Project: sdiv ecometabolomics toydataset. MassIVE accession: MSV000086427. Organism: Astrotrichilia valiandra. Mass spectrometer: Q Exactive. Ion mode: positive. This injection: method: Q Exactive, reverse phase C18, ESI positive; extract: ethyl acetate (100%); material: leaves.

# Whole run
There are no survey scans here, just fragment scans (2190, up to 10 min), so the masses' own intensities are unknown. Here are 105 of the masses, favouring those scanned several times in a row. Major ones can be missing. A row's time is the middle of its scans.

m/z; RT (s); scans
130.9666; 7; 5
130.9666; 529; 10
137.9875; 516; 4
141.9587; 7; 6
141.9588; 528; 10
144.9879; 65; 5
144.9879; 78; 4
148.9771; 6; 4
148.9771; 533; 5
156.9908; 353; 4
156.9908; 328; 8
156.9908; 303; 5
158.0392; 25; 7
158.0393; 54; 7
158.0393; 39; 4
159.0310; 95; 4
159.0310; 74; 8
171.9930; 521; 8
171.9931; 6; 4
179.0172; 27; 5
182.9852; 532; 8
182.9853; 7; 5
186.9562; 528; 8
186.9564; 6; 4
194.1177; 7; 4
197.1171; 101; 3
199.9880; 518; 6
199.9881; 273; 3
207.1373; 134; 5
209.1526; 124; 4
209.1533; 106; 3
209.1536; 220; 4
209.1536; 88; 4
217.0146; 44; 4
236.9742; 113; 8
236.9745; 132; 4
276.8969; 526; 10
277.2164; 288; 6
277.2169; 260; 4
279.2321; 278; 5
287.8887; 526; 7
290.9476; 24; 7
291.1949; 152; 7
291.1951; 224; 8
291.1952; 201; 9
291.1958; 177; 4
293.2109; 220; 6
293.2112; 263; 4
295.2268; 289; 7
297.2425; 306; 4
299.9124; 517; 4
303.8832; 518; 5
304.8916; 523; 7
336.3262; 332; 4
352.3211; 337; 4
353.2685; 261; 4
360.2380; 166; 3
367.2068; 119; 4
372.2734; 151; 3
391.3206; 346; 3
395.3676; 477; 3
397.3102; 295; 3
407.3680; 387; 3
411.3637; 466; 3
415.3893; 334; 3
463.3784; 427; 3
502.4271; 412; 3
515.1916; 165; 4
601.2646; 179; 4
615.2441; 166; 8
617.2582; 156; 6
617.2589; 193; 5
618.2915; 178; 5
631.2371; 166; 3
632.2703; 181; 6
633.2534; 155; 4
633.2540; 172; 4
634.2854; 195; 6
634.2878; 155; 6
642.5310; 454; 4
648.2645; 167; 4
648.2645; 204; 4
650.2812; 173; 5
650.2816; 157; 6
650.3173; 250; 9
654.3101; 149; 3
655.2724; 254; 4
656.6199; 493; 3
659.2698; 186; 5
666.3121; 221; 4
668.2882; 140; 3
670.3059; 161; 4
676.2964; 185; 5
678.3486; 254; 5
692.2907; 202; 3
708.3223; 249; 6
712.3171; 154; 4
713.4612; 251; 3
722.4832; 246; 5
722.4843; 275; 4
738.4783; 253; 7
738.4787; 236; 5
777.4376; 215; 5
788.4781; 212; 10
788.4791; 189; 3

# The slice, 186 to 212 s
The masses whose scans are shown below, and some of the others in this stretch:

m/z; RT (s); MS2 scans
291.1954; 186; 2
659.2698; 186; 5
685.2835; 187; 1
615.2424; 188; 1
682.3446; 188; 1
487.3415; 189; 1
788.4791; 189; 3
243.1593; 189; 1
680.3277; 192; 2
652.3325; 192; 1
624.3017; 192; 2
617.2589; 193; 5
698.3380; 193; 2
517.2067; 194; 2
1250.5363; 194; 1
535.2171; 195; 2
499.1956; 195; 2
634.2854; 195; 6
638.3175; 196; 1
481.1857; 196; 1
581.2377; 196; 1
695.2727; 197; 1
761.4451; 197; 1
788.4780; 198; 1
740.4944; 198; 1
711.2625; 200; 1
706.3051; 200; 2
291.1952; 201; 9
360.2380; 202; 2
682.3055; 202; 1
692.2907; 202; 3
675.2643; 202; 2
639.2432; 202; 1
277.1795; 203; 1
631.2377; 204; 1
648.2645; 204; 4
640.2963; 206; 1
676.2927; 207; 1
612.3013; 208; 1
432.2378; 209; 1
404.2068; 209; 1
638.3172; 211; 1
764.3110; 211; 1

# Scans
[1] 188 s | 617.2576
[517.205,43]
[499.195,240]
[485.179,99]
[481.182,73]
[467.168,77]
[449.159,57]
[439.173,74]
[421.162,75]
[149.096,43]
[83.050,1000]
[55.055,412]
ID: Tentative composition C32H41O12+. A better scan would help confirm this. (p = 0.88).
Peaks: 149.096 C10H13O+ | 83.050 C5H7O+ | 55.055 C4H7+

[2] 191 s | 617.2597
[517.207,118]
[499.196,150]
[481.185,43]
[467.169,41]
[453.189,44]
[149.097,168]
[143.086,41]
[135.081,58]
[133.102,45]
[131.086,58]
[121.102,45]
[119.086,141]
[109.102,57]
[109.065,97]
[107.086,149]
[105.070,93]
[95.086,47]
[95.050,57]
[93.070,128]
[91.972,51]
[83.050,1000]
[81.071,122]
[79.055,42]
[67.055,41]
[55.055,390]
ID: Tentative composition C32H41O12+. (p = 0.89).
Peaks: 517.207 C27H33O10+ | 499.196 C27H31O9+ | 481.185 C27H29O8+ | 149.097 C10H13O+ | 143.086 C11H11+ | 135.081 C9H11O+ | 133.102 C10H13+ | 131.086 C10H11+ | 121.102 C9H13+ | 119.086 C9H11+ | 109.102 C8H13+ | 109.065 C7H9O+ | 107.086 C8H11+ | 105.070 C8H9+ | 95.086 C7H11+ | 95.050 C6H7O+ | 93.070 C7H9+ | 83.050 C5H7O+ | 81.071 C6H9+ | 79.055 C6H7+ | 67.055 C5H7+ | 55.055 C4H7+

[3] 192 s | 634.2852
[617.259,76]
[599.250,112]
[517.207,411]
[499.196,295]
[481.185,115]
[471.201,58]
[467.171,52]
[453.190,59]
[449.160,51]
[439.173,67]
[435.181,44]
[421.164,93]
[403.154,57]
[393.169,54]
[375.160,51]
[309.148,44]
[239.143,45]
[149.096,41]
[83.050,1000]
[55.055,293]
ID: Ion C32H44NO12+, likely [M+NH4]+ of C32H40O12; structure open. (p = 0.97).
Peaks: 617.259 C32H41O12+ loss of NH3 | 599.250 C32H39O11+ loss of H2O + NH3 | 517.207 C27H33O10+ | 499.196 C27H31O9+ | 471.201 C26H31O8+ | 393.169 C24H25O5+ | 309.148 C20H21O3+ | 239.143 C17H19O+ | 149.096 C10H13O+ | 83.050 C5H7O+ | 55.055 C4H7+

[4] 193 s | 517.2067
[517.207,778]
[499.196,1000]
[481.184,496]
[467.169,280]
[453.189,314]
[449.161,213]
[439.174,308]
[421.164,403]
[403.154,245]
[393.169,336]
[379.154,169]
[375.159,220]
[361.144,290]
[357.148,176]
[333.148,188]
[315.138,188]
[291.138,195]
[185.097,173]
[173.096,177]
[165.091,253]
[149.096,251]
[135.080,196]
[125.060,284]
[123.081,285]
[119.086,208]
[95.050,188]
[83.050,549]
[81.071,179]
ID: Ion C27H33O10+, likely [M+H]+ of C27H32O10; structure open. (p = 0.91).
Peaks: 517.207 precursor | 499.196 C27H31O9+ loss of H2O | 449.161 C26H25O7+ | 421.164 C25H25O6+ | 403.154 C25H23O5+ | 379.154 C23H23O5+ | 375.159 C24H23O4+ | 357.148 C24H21O3+ | 291.138 C20H19O2+ | 185.097 C13H13O+ | 173.096 C12H13O+ | 165.091 C10H13O2+ | 149.096 C10H13O+ | 135.080 C9H11O+ | 125.060 C7H9O2+ | 123.081 C8H11O+ | 119.086 C9H11+ | 95.050 C6H7O+ | 83.050 C5H7O+ | 81.071 C6H9+

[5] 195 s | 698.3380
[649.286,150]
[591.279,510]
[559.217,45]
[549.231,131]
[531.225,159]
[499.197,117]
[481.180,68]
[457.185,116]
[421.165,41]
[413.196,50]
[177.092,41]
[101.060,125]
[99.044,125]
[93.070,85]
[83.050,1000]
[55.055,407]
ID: Ion C34H52NO14+, likely [M+NH4]+ of C34H48O14; structure open. (p = 0.93).
Peaks: 649.286 C33H45O13+ | 413.196 C24H29O6+ | 177.092 C11H13O2+ | 101.060 C5H9O2+ | 99.044 C5H7O2+ | 93.070 C7H9+ | 83.050 C5H7O+ | 55.055 C4H7+

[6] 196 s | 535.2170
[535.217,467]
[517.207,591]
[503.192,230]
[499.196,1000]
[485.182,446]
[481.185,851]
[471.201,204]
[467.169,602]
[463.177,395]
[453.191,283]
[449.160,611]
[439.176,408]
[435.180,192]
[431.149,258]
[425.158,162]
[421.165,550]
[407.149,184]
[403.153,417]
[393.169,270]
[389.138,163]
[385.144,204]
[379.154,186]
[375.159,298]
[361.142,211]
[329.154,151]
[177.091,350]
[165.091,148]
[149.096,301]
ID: Ion C27H35O11+, likely [M+H]+ of C27H34O11; structure open. (p = 0.92).
Peaks: 535.217 precursor | 517.207 C27H33O10+ loss of H2O | 503.192 C26H31O10+ loss of CH4O | 499.196 C27H31O9+ loss of 2 H2O | 485.182 C26H29O9+ | 481.185 C27H29O8+ loss of 3 H2O | 471.201 C26H31O8+ loss of CH2O2 + H2O | 463.177 C27H27O7+ | 453.191 C26H29O7+ | 449.160 C26H25O7+ | 439.176 C25H27O7+ | 435.180 C26H27O6+ | 431.149 C26H23O6+ | 421.165 C25H25O6+ | 407.149 C24H23O6+ | 393.169 C24H25O5+ | 389.138 C24H21O5+ | 385.144 C25H21O4+ | 375.159 C24H23O4+ | 177.091 C11H13O2+ | 165.091 C10H13O2+ | 149.096 C10H13O+

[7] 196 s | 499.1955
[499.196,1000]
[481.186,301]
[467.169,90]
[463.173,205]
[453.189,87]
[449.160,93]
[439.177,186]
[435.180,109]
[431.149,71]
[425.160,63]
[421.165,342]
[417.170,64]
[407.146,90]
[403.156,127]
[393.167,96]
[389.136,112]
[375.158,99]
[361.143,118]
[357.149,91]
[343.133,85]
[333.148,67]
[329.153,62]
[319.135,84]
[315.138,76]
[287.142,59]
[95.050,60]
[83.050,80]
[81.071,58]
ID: Elutes with scan 4, and together they fit one molecule, C27H32O10, as [M+H]+ there and [M+H-H2O]+ here. That would make the ion C27H31O9+.
Peaks: 499.196 precursor | 481.186 C27H29O8+ loss of H2O | 449.160 C26H25O7+ | 439.177 C25H27O7+ loss of C2H4O2 | 435.180 C26H27O6+ loss of CH2O2 + H2O | 431.149 C26H23O6+ | 425.160 C24H25O7+ loss of C3H6O2 | 421.165 C25H25O6+ loss of C2H6O3 | 417.170 C26H25O5+ | 403.156 C25H23O5+ | 361.143 C23H21O4+ | 357.149 C24H21O3+ | 333.148 C22H21O3+ | 319.135 C21H19O3+ | 315.138 C22H19O2+ | 95.050 C6H7O+ | 83.050 C5H7O+ | 81.071 C6H9+

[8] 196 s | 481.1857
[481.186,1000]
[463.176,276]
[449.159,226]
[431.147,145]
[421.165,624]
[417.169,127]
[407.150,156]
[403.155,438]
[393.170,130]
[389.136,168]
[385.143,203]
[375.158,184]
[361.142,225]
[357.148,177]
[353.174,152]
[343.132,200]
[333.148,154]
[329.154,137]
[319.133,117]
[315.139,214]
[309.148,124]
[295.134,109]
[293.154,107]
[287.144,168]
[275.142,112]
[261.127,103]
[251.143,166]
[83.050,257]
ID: Appears at about the same time as scan 4, and together they fit one molecule, C27H32O10, as [M+H]+ there and [M+H-2H2O]+ here. The ion is then C27H29O8+.
Peaks: 481.186 precursor | 463.176 C27H27O7+ loss of H2O | 449.159 C26H25O7+ loss of CH4O | 421.165 C25H25O6+ loss of C2H4O2 | 407.150 C24H23O6+ loss of C3H6O2 | 403.155 C25H23O5+ loss of C2H6O3 | 393.170 C24H25O5+ loss of C3H4O3 | 353.174 C22H25O4+ | 333.148 C22H21O3+ | 329.154 C23H21O2+ | 319.133 C21H19O3+ | 315.139 C22H19O2+ | 295.134 C19H19O3+ | 293.154 C20H21O2+ | 287.144 C21H19O+ | 83.050 C5H7O+

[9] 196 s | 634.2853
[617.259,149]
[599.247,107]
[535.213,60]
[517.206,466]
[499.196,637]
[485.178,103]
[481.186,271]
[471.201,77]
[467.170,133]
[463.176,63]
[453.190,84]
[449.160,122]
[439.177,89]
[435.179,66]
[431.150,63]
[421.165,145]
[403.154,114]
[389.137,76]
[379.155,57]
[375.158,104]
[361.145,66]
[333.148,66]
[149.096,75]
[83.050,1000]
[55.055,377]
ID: Ion C32H44NO12+, likely [M+NH4]+ of C32H40O12; structure open. (p = 0.98).
Peaks: 617.259 C32H41O12+ loss of NH3 | 499.196 C27H31O9+ | 471.201 C26H31O8+ | 439.177 C25H27O7+ | 379.155 C23H23O5+ | 333.148 C22H21O3+ | 149.096 C10H13O+ | 83.050 C5H7O+ | 55.055 C4H7+

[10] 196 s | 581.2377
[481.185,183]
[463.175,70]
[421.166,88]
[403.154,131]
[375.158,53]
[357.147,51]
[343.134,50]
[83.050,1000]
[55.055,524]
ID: Elutes with scan 3, and together they fit one molecule, C32H40O12, as [M+NH4]+ there and [M+H-2H2O]+ here. So this ion is probably C32H37O10+.
Structure candidates for C32H36O10 [M+H]+, most likely first: CC=C(C)C(=O)OC1C2(O)C=C3C4=CC(=O)OC(c5ccoc5)C4(C)CCC3C3(C)C(CC1(C)C3C(=O)C(=O)OC)O2 (0.12) | CC=C(C)C(=O)OC1C(=O)C=C2C3=CC(=O)OC(c4ccoc4)C3(C)CCC2C2(C)C(=O)CC1(C)C2C(O)C(=O)OC (0.08) | not listed (0.80)
Peaks: 463.175 C27H27O7+ | 421.166 C25H25O6+ | 403.154 C25H23O5+ | 343.134 C23H19O3+ | 83.050 C5H7O+ | 55.055 C4H7+

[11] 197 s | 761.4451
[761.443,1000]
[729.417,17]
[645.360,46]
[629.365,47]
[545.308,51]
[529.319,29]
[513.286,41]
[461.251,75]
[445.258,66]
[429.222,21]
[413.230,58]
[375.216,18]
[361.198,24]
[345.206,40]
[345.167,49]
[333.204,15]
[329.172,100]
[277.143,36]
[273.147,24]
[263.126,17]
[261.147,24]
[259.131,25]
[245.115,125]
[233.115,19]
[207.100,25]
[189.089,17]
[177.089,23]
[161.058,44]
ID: Ion C40H66NaO12+, likely [M+Na]+ of C40H66O12; structure open. Another ion of the same compound would help confirm this. (p = 0.72).
Peaks: 761.443 precursor | 545.308 C29H46NaO8+ | 529.319 C31H45O7+ | 513.286 C28H42NaO7+ | 461.251 C24H38NaO7+ | 445.258 C24H38NaO6+ | 413.230 C23H34NaO5+ | 375.216 C20H32NaO5+ | 361.198 C19H30NaO5+ | 333.204 C18H30NaO4+ | 329.172 C18H26NaO4+ | 277.143 C16H21O4+ | 273.147 C15H22NaO3+ | 263.126 C13H20NaO4+ | 261.147 C14H22NaO3+ | 259.131 C14H20NaO3+ | 245.115 C13H18NaO3+ | 233.115 C12H18NaO3+ | 207.100 C10H16NaO3+ | 189.089 C10H14NaO2+ | 177.089 C9H14NaO2+ | 161.058 C8H10NaO2+

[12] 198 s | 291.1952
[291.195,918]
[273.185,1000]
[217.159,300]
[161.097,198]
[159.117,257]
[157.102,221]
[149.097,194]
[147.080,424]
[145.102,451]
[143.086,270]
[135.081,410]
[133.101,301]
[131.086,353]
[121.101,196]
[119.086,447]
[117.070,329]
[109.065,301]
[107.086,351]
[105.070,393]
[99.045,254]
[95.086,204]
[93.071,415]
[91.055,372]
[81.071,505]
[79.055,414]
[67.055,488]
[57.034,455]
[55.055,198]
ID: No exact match. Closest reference: FA 18:3;O2 ([M+H-H2O]+ 293.2111), shifted by -2.0157 (-H2). Ion formula C18H27O3+. The formula is firmer than the structure.
Peaks: 291.195 precursor | 273.185 C18H25O2+ loss of H2O | 161.097 C11H13O+ | 159.117 C12H15+ | 157.102 C12H13+ | 149.097 C10H13O+ | 147.080 C10H11O+ | 145.102 C11H13+ | 143.086 C11H11+ | 135.081 C9H11O+ | 133.101 C10H13+ | 131.086 C10H11+ | 121.101 C9H13+ | 119.086 C9H11+ | 117.070 C9H9+ | 109.065 C7H9O+ | 107.086 C8H11+ | 105.070 C8H9+ | 95.086 C7H11+ | 93.071 C7H9+ | 91.055 C7H7+ | 81.071 C6H9+ | 79.055 C6H7+ | 67.055 C5H7+ | 57.034 C3H5O+ | 55.055 C4H7+

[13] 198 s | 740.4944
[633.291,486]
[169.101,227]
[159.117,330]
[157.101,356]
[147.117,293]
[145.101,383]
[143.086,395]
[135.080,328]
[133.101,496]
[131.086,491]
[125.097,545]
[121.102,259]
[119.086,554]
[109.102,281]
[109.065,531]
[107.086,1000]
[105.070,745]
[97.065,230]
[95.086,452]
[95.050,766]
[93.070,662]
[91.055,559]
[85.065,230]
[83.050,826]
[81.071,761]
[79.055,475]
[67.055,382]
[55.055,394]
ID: Ion C40H70NO11+, likely [M+NH4]+ of C40H66O11; structure open. (p = 0.87).
Peaks: 169.101 C13H13+ | 159.117 C12H15+ | 157.101 C12H13+ | 147.117 C11H15+ | 145.101 C11H13+ | 143.086 C11H11+ | 135.080 C9H11O+ | 133.101 C10H13+ | 131.086 C10H11+ | 125.097 C8H13O+ | 121.102 C9H13+ | 119.086 C9H11+ | 109.102 C8H13+ | 109.065 C7H9O+ | 107.086 C8H11+ | 105.070 C8H9+ | 97.065 C6H9O+ | 95.086 C7H11+ | 95.050 C6H7O+ | 93.070 C7H9+ | 91.055 C7H7+ | 85.065 C5H9O+ | 83.050 C5H7O+ | 81.071 C6H9+ | 79.055 C6H7+ | 67.055 C5H7+ | 55.055 C4H7+

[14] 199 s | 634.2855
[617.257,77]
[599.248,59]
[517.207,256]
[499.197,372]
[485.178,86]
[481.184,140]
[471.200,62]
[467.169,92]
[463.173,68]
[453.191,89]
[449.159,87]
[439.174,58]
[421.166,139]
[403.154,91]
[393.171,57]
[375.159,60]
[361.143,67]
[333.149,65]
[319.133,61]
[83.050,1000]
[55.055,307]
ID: Ion C32H44NO12+, likely [M+NH4]+ of C32H40O12; structure open. (p = 0.99).
Peaks: 517.207 C27H33O10+ | 499.197 C27H31O9+ | 453.191 C26H29O7+ | 393.171 C24H25O5+ | 333.149 C22H21O3+ | 319.133 C21H19O3+ | 83.050 C5H7O+ | 55.055 C4H7+

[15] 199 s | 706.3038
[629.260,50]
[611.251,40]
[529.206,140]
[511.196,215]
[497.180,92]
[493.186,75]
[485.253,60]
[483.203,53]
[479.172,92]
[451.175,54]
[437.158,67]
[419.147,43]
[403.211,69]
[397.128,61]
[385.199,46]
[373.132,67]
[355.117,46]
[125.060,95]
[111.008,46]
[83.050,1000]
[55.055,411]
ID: Tentative composition C33H49NNaO14+. Another ion of the same compound would help confirm this. (p = 0.70).
Peaks: 529.206 C26H34NaO10+ | 511.196 C26H32NaO9+ | 497.180 C25H30NaO9+ | 451.175 C24H28NaO7+ | 437.158 C23H26NaO7+ | 397.128 C20H22NaO7+ | 385.199 C21H30NaO5+ | 125.060 C7H9O2+ | 111.008 C5H3O3+ | 83.050 C5H7O+ | 55.055 C4H7+

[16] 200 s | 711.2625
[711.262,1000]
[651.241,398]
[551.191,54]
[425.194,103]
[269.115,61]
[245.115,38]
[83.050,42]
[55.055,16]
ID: Ion C35H44NaO14+, likely [M+Na]+ of C35H44O14; structure open. (p = 0.96).
Structure candidates for C35H44O14 [M+Na]+, most likely first: CC=C(C)C(=O)OC1CC(OC(C)=O)C2(C(=O)OC)COC3C2C12CCC(=O)C(O)C2C(C)(C12OC1(C)C1CC2OC2OC=CC21O)C3O (0.26) | C=C1C(C2(C)C(OC(C)=O)CC(=O)OC3(C)COC(=O)CC32)C(OC=O)C(OC(=O)C(O)C(C)CC)C2(C)C(c3ccoc3)CC(=O)C12O (0.05) | not listed (0.69)
Peaks: 711.262 precursor | 651.241 C33H40NaO12+ loss of C2H4O2 | 425.194 C23H30NaO6+ | 269.115 C15H18NaO3+ | 245.115 C13H18NaO3+ | 83.050 C5H7O+ | 55.055 C4H7+

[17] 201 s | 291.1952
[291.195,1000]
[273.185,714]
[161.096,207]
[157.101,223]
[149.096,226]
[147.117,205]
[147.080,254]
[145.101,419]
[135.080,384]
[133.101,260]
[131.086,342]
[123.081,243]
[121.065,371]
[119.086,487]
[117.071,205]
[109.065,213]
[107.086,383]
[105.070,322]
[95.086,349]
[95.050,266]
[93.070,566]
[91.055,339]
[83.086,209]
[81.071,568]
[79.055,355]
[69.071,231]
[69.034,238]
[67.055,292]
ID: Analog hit: FA 18:3;O2 | [M+H-H2O]+ | delta -2.0157 | -H2. Ion formula C18H27O3+. The scaffold is a hypothesis.
Peaks: 291.195 precursor | 273.185 C18H25O2+ loss of H2O | 161.096 C11H13O+ | 157.101 C12H13+ | 149.096 C10H13O+ | 147.117 C11H15+ | 147.080 C10H11O+ | 145.101 C11H13+ | 135.080 C9H11O+ | 133.101 C10H13+ | 131.086 C10H11+ | 123.081 C8H11O+ | 121.065 C8H9O+ | 119.086 C9H11+ | 117.071 C9H9+ | 109.065 C7H9O+ | 107.086 C8H11+ | 105.070 C8H9+ | 95.086 C7H11+ | 95.050 C6H7O+ | 93.070 C7H9+ | 91.055 C7H7+ | 83.086 C6H11+ | 81.071 C6H9+ | 79.055 C6H7+ | 69.071 C5H9+ | 69.034 C4H5O+ | 67.055 C5H7+

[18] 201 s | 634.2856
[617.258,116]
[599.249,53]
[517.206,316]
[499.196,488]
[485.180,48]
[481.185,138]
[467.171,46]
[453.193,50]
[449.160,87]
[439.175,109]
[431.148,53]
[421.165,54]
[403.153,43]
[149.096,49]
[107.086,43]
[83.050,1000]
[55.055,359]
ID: Ion C32H44NO12+, likely [M+NH4]+ of C32H40O12; structure open. (p = 0.97).
Peaks: 599.249 C32H39O11+ loss of H2O + NH3 | 499.196 C27H31O9+ | 453.193 C26H29O7+ | 439.175 C25H27O7+ | 149.096 C10H13O+ | 107.086 C8H11+ | 83.050 C5H7O+ | 55.055 C4H7+

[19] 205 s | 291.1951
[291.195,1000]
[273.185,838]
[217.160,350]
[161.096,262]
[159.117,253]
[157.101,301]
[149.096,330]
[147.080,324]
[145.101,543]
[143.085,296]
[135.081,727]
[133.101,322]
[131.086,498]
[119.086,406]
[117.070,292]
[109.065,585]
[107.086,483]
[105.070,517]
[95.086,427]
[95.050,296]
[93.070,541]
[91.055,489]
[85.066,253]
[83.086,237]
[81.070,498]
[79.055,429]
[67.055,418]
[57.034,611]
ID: Ion formula C18H27O3+; adduct and structure open. (p = 1.00).
Peaks: 291.195 precursor | 273.185 C18H25O2+ loss of H2O | 217.160 C15H21O+ loss of C3H6O2 | 161.096 C11H13O+ | 159.117 C12H15+ | 157.101 C12H13+ | 149.096 C10H13O+ | 147.080 C10H11O+ | 145.101 C11H13+ | 143.085 C11H11+ | 135.081 C9H11O+ | 133.101 C10H13+ | 131.086 C10H11+ | 119.086 C9H11+ | 117.070 C9H9+ | 109.065 C7H9O+ | 107.086 C8H11+ | 105.070 C8H9+ | 95.086 C7H11+ | 95.050 C6H7O+ | 93.070 C7H9+ | 91.055 C7H7+ | 85.066 C5H9O+ | 83.086 C6H11+ | 81.070 C6H9+ | 79.055 C6H7+ | 67.055 C5H7+ | 57.034 C3H5O+

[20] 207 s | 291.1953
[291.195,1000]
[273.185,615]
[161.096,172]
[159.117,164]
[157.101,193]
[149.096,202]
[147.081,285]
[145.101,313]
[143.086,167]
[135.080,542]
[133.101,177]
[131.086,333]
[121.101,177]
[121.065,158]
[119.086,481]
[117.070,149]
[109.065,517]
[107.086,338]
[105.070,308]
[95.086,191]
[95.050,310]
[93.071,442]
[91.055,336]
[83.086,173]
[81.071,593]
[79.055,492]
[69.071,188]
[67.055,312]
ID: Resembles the [M+H-H2O]+ spectrum of FA 18:3;O2 (m/z 293.2111); the precursor differs by -H2. Ion formula C18H27O3+. Treat the relationship as a lead only.
Peaks: 291.195 precursor | 273.185 C18H25O2+ loss of H2O | 161.096 C11H13O+ | 159.117 C12H15+ | 157.101 C12H13+ | 149.096 C10H13O+ | 147.081 C10H11O+ | 145.101 C11H13+ | 143.086 C11H11+ | 135.080 C9H11O+ | 133.101 C10H13+ | 131.086 C10H11+ | 121.101 C9H13+ | 121.065 C8H9O+ | 119.086 C9H11+ | 117.070 C9H9+ | 109.065 C7H9O+ | 107.086 C8H11+ | 105.070 C8H9+ | 95.086 C7H11+ | 95.050 C6H7O+ | 93.071 C7H9+ | 91.055 C7H7+ | 83.086 C6H11+ | 81.071 C6H9+ | 79.055 C6H7+ | 69.071 C5H9+ | 67.055 C5H7+

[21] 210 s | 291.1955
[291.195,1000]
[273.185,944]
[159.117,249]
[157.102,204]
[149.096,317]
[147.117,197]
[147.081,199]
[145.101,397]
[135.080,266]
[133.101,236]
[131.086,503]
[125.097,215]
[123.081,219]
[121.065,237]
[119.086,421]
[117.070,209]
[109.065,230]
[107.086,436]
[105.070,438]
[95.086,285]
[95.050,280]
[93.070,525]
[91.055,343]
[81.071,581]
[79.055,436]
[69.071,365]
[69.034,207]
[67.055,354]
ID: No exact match. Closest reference: FA 18:3;O2 ([M+H-H2O]+ 293.2111), shifted by -2.0157 (-H2). Ion formula C18H27O3+. The formula is firmer than the structure.
Peaks: 291.195 precursor | 273.185 C18H25O2+ loss of H2O | 159.117 C12H15+ | 157.102 C12H13+ | 149.096 C10H13O+ | 147.117 C11H15+ | 147.081 C10H11O+ | 145.101 C11H13+ | 135.080 C9H11O+ | 133.101 C10H13+ | 131.086 C10H11+ | 125.097 C8H13O+ | 123.081 C8H11O+ | 121.065 C8H9O+ | 119.086 C9H11+ | 117.070 C9H9+ | 109.065 C7H9O+ | 107.086 C8H11+ | 105.070 C8H9+ | 95.086 C7H11+ | 95.050 C6H7O+ | 93.070 C7H9+ | 91.055 C7H7+ | 81.071 C6H9+ | 79.055 C6H7+ | 69.071 C5H9+ | 69.034 C4H5O+ | 67.055 C5H7+

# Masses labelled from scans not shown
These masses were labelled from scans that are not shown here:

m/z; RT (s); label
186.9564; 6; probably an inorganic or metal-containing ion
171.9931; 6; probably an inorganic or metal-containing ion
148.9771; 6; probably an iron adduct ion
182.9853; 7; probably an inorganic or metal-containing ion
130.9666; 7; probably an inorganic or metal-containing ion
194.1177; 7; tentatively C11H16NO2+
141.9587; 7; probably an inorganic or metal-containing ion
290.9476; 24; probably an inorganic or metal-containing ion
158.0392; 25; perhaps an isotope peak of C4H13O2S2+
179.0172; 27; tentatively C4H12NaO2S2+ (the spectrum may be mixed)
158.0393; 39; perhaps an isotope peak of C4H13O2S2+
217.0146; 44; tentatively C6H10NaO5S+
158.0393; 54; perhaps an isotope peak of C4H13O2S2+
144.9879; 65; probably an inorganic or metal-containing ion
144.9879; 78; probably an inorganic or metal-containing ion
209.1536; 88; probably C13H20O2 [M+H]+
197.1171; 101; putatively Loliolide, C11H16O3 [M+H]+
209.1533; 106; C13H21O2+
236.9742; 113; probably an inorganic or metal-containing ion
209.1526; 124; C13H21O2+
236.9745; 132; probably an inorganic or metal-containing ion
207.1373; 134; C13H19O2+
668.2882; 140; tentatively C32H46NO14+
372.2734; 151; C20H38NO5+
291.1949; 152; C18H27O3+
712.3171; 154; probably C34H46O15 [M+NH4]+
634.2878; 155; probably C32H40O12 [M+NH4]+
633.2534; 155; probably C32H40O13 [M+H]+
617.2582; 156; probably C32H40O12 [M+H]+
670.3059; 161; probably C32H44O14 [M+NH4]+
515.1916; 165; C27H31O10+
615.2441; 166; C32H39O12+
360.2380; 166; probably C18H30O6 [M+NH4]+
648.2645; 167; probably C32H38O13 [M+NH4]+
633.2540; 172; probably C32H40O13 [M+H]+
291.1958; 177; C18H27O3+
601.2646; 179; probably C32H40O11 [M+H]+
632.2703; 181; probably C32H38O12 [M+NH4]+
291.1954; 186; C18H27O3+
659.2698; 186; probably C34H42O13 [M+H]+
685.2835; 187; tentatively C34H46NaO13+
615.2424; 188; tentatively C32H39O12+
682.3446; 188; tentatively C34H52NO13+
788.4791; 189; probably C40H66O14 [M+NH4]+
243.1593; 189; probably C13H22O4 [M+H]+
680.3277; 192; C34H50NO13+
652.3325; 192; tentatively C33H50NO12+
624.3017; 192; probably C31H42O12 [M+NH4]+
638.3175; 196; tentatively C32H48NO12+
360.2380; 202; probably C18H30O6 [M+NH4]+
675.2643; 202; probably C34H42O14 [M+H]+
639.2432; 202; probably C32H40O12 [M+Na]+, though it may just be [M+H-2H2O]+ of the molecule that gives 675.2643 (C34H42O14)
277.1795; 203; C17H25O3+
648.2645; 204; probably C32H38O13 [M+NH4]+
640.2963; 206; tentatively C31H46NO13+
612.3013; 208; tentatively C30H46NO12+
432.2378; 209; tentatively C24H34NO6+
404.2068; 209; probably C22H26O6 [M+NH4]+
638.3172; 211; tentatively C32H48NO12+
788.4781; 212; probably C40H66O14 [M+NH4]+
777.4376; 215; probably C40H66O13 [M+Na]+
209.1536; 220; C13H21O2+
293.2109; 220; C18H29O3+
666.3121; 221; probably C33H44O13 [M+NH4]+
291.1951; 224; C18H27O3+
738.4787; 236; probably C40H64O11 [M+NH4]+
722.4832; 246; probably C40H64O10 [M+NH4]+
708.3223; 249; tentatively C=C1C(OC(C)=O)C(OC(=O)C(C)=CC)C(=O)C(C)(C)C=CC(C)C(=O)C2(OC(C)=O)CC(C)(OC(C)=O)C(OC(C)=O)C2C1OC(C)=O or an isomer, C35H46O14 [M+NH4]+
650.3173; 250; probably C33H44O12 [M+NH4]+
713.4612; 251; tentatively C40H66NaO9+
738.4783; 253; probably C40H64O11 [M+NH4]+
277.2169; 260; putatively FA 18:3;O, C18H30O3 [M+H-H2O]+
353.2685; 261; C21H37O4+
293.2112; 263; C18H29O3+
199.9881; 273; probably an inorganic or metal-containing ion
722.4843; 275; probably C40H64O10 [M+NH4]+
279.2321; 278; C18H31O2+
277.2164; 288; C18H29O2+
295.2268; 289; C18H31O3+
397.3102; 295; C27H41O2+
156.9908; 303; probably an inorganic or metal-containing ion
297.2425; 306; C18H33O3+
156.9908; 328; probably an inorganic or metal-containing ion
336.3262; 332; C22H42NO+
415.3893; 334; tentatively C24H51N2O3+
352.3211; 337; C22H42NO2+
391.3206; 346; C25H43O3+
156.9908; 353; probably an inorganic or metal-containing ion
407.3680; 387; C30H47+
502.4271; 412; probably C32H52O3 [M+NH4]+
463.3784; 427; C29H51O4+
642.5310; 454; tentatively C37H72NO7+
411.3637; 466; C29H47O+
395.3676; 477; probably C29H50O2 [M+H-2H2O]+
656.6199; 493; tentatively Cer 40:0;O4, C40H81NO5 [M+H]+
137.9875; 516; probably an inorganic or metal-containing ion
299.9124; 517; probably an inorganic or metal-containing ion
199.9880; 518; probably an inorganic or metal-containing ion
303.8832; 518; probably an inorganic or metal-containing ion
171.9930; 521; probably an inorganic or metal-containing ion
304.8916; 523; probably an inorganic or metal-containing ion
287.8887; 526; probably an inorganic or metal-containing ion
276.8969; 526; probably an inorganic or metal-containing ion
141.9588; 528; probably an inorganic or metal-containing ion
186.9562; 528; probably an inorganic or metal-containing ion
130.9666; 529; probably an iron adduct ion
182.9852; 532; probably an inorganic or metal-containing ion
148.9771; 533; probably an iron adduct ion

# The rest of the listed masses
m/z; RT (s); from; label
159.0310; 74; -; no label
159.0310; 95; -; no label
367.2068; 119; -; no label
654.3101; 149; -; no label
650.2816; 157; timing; probably [M+NH4]+ of the molecule that gives 633.2534 (C32H40O13)
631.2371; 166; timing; probably [M+H]+ of the molecule that gives 648.2645 (C32H38O13)
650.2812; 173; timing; probably [M+NH4]+ of the molecule that gives 633.2540 (C32H40O13)
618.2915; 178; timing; probably [M+NH4]+ of the molecule that gives 601.2646 (C32H40O11)
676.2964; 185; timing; probably [M+NH4]+ of the molecule that gives 659.2698 (C34H42O13)
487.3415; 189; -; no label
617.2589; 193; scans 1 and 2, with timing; probably [M+H]+ of the molecule that gives 634.2854 (C32H40O12)
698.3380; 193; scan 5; probably C34H48O14 [M+NH4]+
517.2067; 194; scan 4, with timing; probably [M+H-H2O]+ of the molecule that gives 535.2171 (C27H34O11)
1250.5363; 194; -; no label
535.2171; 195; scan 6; probably C27H34O11 [M+H]+
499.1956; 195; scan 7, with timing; probably [M+H-2H2O]+ of the molecule that gives 535.2171 (C27H34O11)
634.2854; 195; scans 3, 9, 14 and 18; probably C32H40O12 [M+NH4]+
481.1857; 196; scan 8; probably C27H29O8+
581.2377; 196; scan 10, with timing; probably [M+H-2H2O]+ of the molecule that gives 634.2854 (C32H40O12)
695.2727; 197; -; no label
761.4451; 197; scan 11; probably C40H66O12 [M+Na]+
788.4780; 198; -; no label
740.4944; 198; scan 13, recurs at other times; probably C40H66O11 [M+NH4]+ (perhaps background, or a peak's tail)
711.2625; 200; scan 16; probably C35H44O14 [M+Na]+
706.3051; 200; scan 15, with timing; tentatively C33H49NNaO14+, though it may just be [M+NH4]+ of the molecule that gives 711.2625 (C35H44O14)
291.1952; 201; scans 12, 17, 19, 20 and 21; C18H27O3+
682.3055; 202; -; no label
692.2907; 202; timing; probably [M+NH4]+ of the molecule that gives 675.2643 (C34H42O14)
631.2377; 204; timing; probably [M+H]+ of the molecule that gives 648.2645 (C32H38O13)
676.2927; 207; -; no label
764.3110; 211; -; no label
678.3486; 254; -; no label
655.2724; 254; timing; probably [M+Na]+ of the molecule that gives 650.3173 (C33H44O12)

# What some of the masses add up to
- At 155 s, 2 masses probably come from one molecule, C32H40O13: 633.2534 [M+H]+ and 650.2816 [M+NH4]+.
- At 167 s, 2 masses probably come from one molecule, C32H38O13: 648.2645 [M+NH4]+ and 631.2371 [M+H]+.
- At 172 s, 2 masses probably come from one molecule, C32H40O13: 633.2540 [M+H]+ and 650.2812 [M+NH4]+.
- At 179 s, 2 masses probably come from one molecule, C32H40O11: 601.2646 [M+H]+ and 618.2915 [M+NH4]+.
- At 186 s, 2 masses probably come from one molecule, C34H42O13: 659.2698 [M+H]+ and 676.2964 [M+NH4]+.
- At 195 s, 3 masses probably come from one molecule, C27H34O11: 535.2171 [M+H]+, 517.2067 [M+H-H2O]+ and 499.1956 [M+H-2H2O]+.
- At 195 s, 3 masses probably come from one molecule, C32H40O12: 634.2854 [M+NH4]+, 617.2589 [M+H]+ and 581.2377 [M+H-2H2O]+.
- At 202 s, 2 masses probably come from one molecule, C34H42O14: 675.2643 [M+H]+ and 692.2907 [M+NH4]+.
- At 204 s, 2 masses probably come from one molecule, C32H38O13: 648.2645 [M+NH4]+ and 631.2377 [M+H]+.
- At 250 s, 2 masses probably come from one molecule, C33H44O12: 650.3173 [M+NH4]+ and 655.2724 [M+Na]+.